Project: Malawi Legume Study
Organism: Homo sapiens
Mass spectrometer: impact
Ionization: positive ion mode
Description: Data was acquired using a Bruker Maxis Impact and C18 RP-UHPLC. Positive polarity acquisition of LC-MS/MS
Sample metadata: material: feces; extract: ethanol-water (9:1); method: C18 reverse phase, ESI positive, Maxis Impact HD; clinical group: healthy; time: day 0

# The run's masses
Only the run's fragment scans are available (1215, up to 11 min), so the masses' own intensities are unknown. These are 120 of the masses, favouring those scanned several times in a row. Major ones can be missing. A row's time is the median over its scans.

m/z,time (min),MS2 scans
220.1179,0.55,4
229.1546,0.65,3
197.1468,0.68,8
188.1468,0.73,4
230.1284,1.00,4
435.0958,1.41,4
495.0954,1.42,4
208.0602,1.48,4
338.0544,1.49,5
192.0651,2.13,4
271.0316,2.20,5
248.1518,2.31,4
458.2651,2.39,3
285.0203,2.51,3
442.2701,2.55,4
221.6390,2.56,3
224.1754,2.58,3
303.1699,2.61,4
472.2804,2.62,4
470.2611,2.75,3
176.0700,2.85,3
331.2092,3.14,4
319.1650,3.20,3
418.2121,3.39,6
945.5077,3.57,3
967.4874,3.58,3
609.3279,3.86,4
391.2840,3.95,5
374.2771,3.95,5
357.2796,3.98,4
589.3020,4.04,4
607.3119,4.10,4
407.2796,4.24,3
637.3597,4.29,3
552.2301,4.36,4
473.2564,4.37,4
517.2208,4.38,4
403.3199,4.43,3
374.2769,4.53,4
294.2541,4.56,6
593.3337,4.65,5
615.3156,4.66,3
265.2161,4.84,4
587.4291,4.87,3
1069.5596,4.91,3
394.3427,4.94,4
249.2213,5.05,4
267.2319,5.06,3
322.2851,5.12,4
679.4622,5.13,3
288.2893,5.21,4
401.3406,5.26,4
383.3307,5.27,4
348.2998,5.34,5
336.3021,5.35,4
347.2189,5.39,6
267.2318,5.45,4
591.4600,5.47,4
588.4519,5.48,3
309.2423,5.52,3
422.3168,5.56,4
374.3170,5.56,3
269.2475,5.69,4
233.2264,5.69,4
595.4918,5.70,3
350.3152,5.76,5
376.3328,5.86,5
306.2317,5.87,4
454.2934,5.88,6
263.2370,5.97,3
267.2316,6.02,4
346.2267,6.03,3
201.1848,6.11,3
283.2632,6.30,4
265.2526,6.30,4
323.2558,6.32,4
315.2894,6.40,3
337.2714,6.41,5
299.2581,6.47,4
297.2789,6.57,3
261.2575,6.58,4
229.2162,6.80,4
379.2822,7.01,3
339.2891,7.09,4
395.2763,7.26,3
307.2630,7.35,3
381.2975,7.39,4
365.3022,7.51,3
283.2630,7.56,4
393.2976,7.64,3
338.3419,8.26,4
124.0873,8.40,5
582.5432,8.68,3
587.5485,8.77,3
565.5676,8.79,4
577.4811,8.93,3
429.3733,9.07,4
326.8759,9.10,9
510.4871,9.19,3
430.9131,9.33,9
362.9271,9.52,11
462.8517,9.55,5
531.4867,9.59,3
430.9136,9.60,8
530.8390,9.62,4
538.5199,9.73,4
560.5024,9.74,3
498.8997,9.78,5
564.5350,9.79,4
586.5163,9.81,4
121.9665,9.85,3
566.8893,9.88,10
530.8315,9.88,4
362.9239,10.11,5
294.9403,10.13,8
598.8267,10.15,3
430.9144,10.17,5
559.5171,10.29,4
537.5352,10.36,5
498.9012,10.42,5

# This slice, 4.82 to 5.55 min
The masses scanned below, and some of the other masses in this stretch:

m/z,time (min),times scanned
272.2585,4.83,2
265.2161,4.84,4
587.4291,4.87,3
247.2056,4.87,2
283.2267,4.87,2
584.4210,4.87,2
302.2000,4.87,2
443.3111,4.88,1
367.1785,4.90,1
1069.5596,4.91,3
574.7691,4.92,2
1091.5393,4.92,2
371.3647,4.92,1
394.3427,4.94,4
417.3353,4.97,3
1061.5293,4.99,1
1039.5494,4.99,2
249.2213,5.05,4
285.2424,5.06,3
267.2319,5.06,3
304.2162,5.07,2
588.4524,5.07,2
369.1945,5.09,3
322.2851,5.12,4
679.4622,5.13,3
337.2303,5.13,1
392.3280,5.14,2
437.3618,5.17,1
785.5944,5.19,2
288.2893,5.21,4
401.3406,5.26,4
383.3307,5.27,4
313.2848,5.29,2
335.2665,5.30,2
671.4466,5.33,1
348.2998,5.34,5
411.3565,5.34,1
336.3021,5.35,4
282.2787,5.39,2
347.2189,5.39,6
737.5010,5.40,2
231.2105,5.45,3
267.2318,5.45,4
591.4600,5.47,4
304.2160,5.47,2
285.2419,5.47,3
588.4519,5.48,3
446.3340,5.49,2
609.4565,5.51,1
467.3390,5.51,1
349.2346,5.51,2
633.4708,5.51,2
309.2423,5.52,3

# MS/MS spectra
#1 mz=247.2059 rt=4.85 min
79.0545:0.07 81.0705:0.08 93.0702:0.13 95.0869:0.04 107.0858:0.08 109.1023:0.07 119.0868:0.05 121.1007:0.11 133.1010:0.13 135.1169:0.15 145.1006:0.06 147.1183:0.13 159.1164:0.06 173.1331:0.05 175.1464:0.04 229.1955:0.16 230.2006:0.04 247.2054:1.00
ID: The ion is C17H27O+.
Fragment ions:
  247.2054 C17H27O+ (precursor)
  229.1955 C17H25+ (H2O lost)
  173.1331 C13H17+ (C4H10O lost)
  159.1164 C12H15+ (C5H12O lost)
  145.1006 C11H13+
  135.1169 C10H15+
  133.1010 C10H13+
  121.1007 C9H13+
  107.0858 C8H11+
  93.0702 C7H9+
  81.0705 C6H9+
  79.0545 C6H7+
Possible structures for C17H26O [M+H]+ (probability):
  0.12 CC(=O)CC1(C)C2CC3(CC=C2C)C(C)CCC13
  0.03 CCC=CCC=CCC=CCC=CCCC(C)=O (in silico)
  0.85 something else

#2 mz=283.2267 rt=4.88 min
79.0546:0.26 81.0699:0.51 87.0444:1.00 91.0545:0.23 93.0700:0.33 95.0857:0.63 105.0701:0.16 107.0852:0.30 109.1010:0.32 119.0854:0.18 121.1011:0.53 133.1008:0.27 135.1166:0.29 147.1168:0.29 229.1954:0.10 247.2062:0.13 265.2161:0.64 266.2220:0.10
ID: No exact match. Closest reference: a known compound, C=CCCCCCCCCCC=CC(O)CC(O)CO ([M+H-H2O]+ 267.2319), shifted by +15.9949 (+O). That gives C17H31O3+. Reads as an extra oxygen (hydroxylated or oxidized form). The link is tentative.
Fragment ions:
  265.2161 C17H29O2+ (H2O lost)
  247.2062 C17H27O+ (2 H2O lost)
  147.1168 C11H15+
  135.1166 C10H15+
  133.1008 C10H13+
  121.1011 C9H13+
  119.0854 C9H11+
  109.1010 C8H13+
  107.0852 C8H11+
  105.0701 C8H9+
  95.0857 C7H11+
  93.0700 C7H9+
  91.0545 C7H7+
  87.0444 C4H7O2+
  81.0699 C6H9+
  79.0546 C6H7+

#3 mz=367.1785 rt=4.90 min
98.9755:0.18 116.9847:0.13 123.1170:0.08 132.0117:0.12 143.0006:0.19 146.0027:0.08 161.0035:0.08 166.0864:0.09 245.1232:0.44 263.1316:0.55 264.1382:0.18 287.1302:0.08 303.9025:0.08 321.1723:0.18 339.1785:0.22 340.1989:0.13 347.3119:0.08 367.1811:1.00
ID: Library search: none. No formula scored well. Losses from the precursor: CH2O2 to 321.1723. Fragments with one fitting formula: 166.0864 C9H12NO2+, 123.1170 C9H15+.

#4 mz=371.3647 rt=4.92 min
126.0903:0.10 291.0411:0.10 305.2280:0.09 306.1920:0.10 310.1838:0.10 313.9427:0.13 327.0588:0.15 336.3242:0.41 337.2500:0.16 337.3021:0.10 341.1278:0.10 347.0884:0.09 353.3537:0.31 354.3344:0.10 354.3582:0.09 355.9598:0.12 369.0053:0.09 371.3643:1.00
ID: Best ion formula, uncertain: C22H47N2O2+. A better scan would help confirm this.

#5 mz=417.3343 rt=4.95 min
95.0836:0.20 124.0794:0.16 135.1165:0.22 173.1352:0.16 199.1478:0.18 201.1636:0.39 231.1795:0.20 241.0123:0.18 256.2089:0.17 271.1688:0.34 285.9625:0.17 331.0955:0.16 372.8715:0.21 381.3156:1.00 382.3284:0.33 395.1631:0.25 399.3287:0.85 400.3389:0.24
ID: The ion is C27H45O3+. A better scan would help confirm this.

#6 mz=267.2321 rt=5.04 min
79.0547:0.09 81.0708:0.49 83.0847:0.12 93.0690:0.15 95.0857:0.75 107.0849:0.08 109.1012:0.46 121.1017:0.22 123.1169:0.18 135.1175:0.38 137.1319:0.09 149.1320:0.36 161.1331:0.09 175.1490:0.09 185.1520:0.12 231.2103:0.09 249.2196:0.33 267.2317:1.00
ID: The ion is C17H31O2+.
Fragment ions:
  267.2317 C17H31O2+ (precursor)
  231.2103 C17H27+ (2 H2O lost)
  149.1320 C11H17+
  137.1319 C10H17+
  135.1175 C10H15+
  123.1169 C9H15+
  121.1017 C9H13+
  109.1012 C8H13+
  107.0849 C8H11+
  95.0857 C7H11+
  93.0690 C7H9+
  83.0847 C6H11+
  81.0708 C6H9+
  79.0547 C6H7+

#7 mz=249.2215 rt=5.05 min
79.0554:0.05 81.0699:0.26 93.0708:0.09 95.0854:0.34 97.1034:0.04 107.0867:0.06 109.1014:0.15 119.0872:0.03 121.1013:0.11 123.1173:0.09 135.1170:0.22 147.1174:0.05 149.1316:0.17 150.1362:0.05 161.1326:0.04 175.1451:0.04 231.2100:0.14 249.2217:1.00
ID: The ion is C17H29O+.
Fragment ions:
  249.2217 C17H29O+ (precursor)
  231.2100 C17H27+ (H2O lost)
  161.1326 C12H17+ (C5H12O lost)
  149.1316 C11H17+
  147.1174 C11H15+
  135.1170 C10H15+
  123.1173 C9H15+
  121.1013 C9H13+
  109.1014 C8H13+
  95.0854 C7H11+
  93.0708 C7H9+
  81.0699 C6H9+

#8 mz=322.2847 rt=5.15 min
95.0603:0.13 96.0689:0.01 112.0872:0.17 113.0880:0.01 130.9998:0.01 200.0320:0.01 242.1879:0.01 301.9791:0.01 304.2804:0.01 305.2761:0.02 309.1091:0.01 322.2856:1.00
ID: Tentatively histamine-C14:0, CCCCCCCCCCCCCC(=O)NCCc1ncc[nH]1 or a related isomer (C19H35N3O, [M+H]+). A better scan would help confirm this.
Fragment ions:
  322.2856 C19H36N3O+ (precursor)
  112.0872 C5H10N3+
  95.0603 C5H7N2+
Possible structures for C19H35N3O [M+H]+ (probability):
  0.37 histamine-C14:0, CCCCCCCCCCCCCC(=O)NCCc1ncc[nH]1
  0.63 something else

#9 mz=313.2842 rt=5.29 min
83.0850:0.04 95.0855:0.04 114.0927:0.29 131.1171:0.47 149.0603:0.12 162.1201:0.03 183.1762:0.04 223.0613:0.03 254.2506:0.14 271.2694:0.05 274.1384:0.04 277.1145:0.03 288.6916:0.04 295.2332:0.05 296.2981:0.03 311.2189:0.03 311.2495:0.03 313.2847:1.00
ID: C18H37N2O2+; most likely C18H36N2O2 as [M+H]+. No structure assigned.

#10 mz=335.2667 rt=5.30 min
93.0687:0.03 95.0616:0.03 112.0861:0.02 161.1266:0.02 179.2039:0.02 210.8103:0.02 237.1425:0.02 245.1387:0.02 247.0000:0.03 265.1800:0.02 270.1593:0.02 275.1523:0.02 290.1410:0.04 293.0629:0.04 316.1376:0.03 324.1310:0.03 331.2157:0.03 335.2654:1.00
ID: Comes out with scan 9, and together they fit one molecule, C18H36N2O2, as [M+H]+ there and [M+Na]+ here. So this ion is probably C18H36N2NaO2+.

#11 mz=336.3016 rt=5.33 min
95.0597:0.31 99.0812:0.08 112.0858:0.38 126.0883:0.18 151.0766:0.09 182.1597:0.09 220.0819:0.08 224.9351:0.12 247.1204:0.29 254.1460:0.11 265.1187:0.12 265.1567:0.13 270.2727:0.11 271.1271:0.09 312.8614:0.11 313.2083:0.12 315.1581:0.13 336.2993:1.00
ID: Best ion formula, uncertain: C20H38N3O+. A better scan would help confirm this.

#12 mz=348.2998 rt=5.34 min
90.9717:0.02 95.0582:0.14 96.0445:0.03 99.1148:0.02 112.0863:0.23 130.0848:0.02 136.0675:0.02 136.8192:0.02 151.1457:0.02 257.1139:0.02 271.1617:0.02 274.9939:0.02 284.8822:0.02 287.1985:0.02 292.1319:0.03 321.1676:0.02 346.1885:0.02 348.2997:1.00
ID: Best ion formula, uncertain: C21H38N3O+.
Fragment ions:
  348.2997 C21H38N3O+ (precursor)
  112.0863 C5H10N3+
  96.0445 C5H6NO+

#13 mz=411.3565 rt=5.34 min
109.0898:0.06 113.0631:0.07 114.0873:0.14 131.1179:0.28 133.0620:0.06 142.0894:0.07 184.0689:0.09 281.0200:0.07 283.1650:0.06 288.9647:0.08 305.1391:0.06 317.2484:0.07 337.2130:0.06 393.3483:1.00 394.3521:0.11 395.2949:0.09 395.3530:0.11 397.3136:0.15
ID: Best ion formula, uncertain: C24H47N2O3+. A better scan would help confirm this.
Fragment ions:
  393.3483 C24H45N2O2+ (H2O lost)
  131.1179 C6H15N2O+

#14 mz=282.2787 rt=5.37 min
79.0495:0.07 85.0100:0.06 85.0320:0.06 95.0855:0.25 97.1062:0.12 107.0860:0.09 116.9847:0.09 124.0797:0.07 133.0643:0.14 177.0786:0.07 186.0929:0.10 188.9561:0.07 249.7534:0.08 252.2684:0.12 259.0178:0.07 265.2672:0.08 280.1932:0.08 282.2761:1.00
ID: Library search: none. Candidate ion formulas, none certain: C18H36NO+, score 0.12. Losses from the precursor: CH2O to 252.2684. Fragments with one fitting formula: 95.0855 C7H11+.

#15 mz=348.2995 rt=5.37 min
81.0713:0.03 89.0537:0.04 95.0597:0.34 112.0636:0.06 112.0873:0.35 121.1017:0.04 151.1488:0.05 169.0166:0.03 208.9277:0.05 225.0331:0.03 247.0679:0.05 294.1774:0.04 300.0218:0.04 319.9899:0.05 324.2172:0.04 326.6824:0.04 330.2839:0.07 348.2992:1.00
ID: Best ion formula, uncertain: C21H38N3O+.
Fragment ions:
  348.2992 C21H38N3O+ (precursor)
  151.1488 C11H19+
  121.1017 C9H13+
  112.0873 C5H10N3+
  95.0597 C5H7N2+

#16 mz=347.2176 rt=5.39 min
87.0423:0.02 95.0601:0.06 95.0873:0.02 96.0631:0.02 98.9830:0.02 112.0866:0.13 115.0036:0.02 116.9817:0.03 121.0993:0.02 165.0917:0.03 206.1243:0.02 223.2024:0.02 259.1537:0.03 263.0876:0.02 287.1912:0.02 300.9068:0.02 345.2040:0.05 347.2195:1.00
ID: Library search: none. No formula scored well. Fragments with one fitting formula: 112.0866 C5H10N3+, 95.0601 C5H7N2+.

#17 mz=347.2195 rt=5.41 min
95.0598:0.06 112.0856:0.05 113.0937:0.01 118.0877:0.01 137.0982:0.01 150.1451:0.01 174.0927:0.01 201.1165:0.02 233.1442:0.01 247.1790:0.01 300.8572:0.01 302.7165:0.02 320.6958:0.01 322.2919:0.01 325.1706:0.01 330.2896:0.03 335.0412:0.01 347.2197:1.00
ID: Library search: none. No formula scored well. Fragments with one fitting formula: 95.0598 C5H7N2+.

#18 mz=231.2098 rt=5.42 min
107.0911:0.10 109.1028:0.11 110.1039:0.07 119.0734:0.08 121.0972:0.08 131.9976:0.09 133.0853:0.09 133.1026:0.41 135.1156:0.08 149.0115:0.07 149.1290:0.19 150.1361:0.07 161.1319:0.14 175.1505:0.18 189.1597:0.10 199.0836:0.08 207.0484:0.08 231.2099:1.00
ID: The ion is C17H27+. A better scan would help confirm this.

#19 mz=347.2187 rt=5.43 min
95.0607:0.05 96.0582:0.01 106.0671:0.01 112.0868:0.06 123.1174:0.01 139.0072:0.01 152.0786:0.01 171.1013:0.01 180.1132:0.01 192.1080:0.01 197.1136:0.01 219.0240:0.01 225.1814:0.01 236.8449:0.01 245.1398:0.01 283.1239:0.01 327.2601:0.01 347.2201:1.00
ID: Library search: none. No formula scored well. Fragments with one fitting formula: 171.1013 C9H15O3+, 123.1174 C9H15+, 112.0868 C5H10N3+, 95.0607 C5H7N2+.

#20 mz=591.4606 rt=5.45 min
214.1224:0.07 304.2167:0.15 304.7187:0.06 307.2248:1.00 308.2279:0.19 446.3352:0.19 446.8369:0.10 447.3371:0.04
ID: Best ion formula, uncertain: C34H64NaO6+.
Fragment ions:
  307.2248 C17H32NaO3+

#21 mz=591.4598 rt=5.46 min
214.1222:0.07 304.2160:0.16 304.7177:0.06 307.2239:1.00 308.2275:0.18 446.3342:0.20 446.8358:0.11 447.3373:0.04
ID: Best ion formula, uncertain: C34H64NaO6+.
Fragment ions:
  307.2239 C17H32NaO3+

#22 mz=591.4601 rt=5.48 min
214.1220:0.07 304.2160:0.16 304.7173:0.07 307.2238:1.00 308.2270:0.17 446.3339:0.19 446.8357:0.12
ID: Best ion formula, uncertain: C34H64NaO6+.
Fragment ions:
  307.2238 C17H32NaO3+

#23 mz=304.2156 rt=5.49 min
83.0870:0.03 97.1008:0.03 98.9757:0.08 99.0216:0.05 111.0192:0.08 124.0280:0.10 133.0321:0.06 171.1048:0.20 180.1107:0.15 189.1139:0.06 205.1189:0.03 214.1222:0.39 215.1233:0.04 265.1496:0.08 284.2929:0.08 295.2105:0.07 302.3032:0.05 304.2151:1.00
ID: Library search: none. No formula scored well. Fragments with one fitting formula: 97.1008 C7H13+.

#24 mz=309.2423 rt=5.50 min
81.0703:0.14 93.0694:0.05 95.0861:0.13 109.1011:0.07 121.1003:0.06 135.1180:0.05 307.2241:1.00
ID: Best ion formula, uncertain: C19H33O3+.

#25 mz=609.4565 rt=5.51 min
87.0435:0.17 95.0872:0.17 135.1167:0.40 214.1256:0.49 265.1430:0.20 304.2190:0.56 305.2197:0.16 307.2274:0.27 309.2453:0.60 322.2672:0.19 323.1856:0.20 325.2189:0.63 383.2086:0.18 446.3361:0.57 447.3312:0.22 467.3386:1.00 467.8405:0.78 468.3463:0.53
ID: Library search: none. No formula scored well. Fragments with one fitting formula: 135.1167 C10H15+, 87.0435 C4H7O2+.

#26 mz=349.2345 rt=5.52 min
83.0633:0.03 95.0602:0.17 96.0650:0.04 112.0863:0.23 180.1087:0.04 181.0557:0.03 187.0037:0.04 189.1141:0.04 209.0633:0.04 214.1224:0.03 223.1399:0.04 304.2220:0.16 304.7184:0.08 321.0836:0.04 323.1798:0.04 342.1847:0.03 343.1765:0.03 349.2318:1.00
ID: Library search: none. No formula scored well. Fragments with one fitting formula: 112.0863 C5H10N3+, 95.0602 C5H7N2+.

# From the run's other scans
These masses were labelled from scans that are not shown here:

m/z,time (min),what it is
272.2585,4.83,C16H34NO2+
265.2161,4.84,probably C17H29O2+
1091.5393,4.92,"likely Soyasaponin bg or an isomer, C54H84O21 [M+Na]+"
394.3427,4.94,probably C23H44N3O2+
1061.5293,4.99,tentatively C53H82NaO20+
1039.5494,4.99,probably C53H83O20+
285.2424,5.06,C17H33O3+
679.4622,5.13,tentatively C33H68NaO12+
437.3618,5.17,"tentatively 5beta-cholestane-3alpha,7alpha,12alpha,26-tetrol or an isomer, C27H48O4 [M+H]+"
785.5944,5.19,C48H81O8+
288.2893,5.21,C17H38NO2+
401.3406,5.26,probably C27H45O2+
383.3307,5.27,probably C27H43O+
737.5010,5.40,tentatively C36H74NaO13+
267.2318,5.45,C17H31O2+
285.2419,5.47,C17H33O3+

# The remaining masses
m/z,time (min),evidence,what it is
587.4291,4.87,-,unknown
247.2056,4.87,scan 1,C17H27O+
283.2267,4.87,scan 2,C17H31O3+
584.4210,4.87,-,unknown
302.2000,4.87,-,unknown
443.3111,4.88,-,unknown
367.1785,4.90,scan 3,unknown
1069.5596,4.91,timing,probably [M+H]+ of the molecule that gives 1091.5393 (likely Soyasaponin bg or an isomer)
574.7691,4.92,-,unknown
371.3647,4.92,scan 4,tentatively C22H47N2O2+
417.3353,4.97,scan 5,probably C27H45O3+
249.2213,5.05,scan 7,C17H29O+
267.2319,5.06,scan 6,C17H31O2+
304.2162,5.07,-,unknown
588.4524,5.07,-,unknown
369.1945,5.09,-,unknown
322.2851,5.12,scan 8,"tentatively histamine-C14:0 or an isomer, C19H35N3O [M+H]+"
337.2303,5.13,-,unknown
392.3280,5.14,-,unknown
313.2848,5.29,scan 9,probably C18H36N2O2 [M+H]+
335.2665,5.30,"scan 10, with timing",probably [M+Na]+ of the molecule that gives 313.2848 (C18H36N2O2)
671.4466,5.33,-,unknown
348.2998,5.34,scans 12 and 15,tentatively C21H38N3O+
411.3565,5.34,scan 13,tentatively C24H47N2O3+
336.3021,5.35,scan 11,tentatively C20H38N3O+
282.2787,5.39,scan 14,unknown
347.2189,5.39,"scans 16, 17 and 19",unknown
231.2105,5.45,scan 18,probably C17H27+
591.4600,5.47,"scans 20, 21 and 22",tentatively C34H64NaO6+
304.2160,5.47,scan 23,unknown
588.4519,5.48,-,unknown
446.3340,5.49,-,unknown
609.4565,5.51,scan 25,unknown
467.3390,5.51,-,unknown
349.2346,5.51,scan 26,unknown
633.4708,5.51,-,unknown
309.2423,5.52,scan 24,tentatively C19H33O3+

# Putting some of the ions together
- At 4.92 min, 2 masses probably come from one molecule, likely Soyasaponin bg or an isomer (C54H84O21): 1091.5393 [M+Na]+ and 1069.5596 [M+H]+.
- At 5.29 min, 2 masses probably come from one molecule, C18H36N2O2: 313.2848 [M+H]+ and 335.2665 [M+Na]+.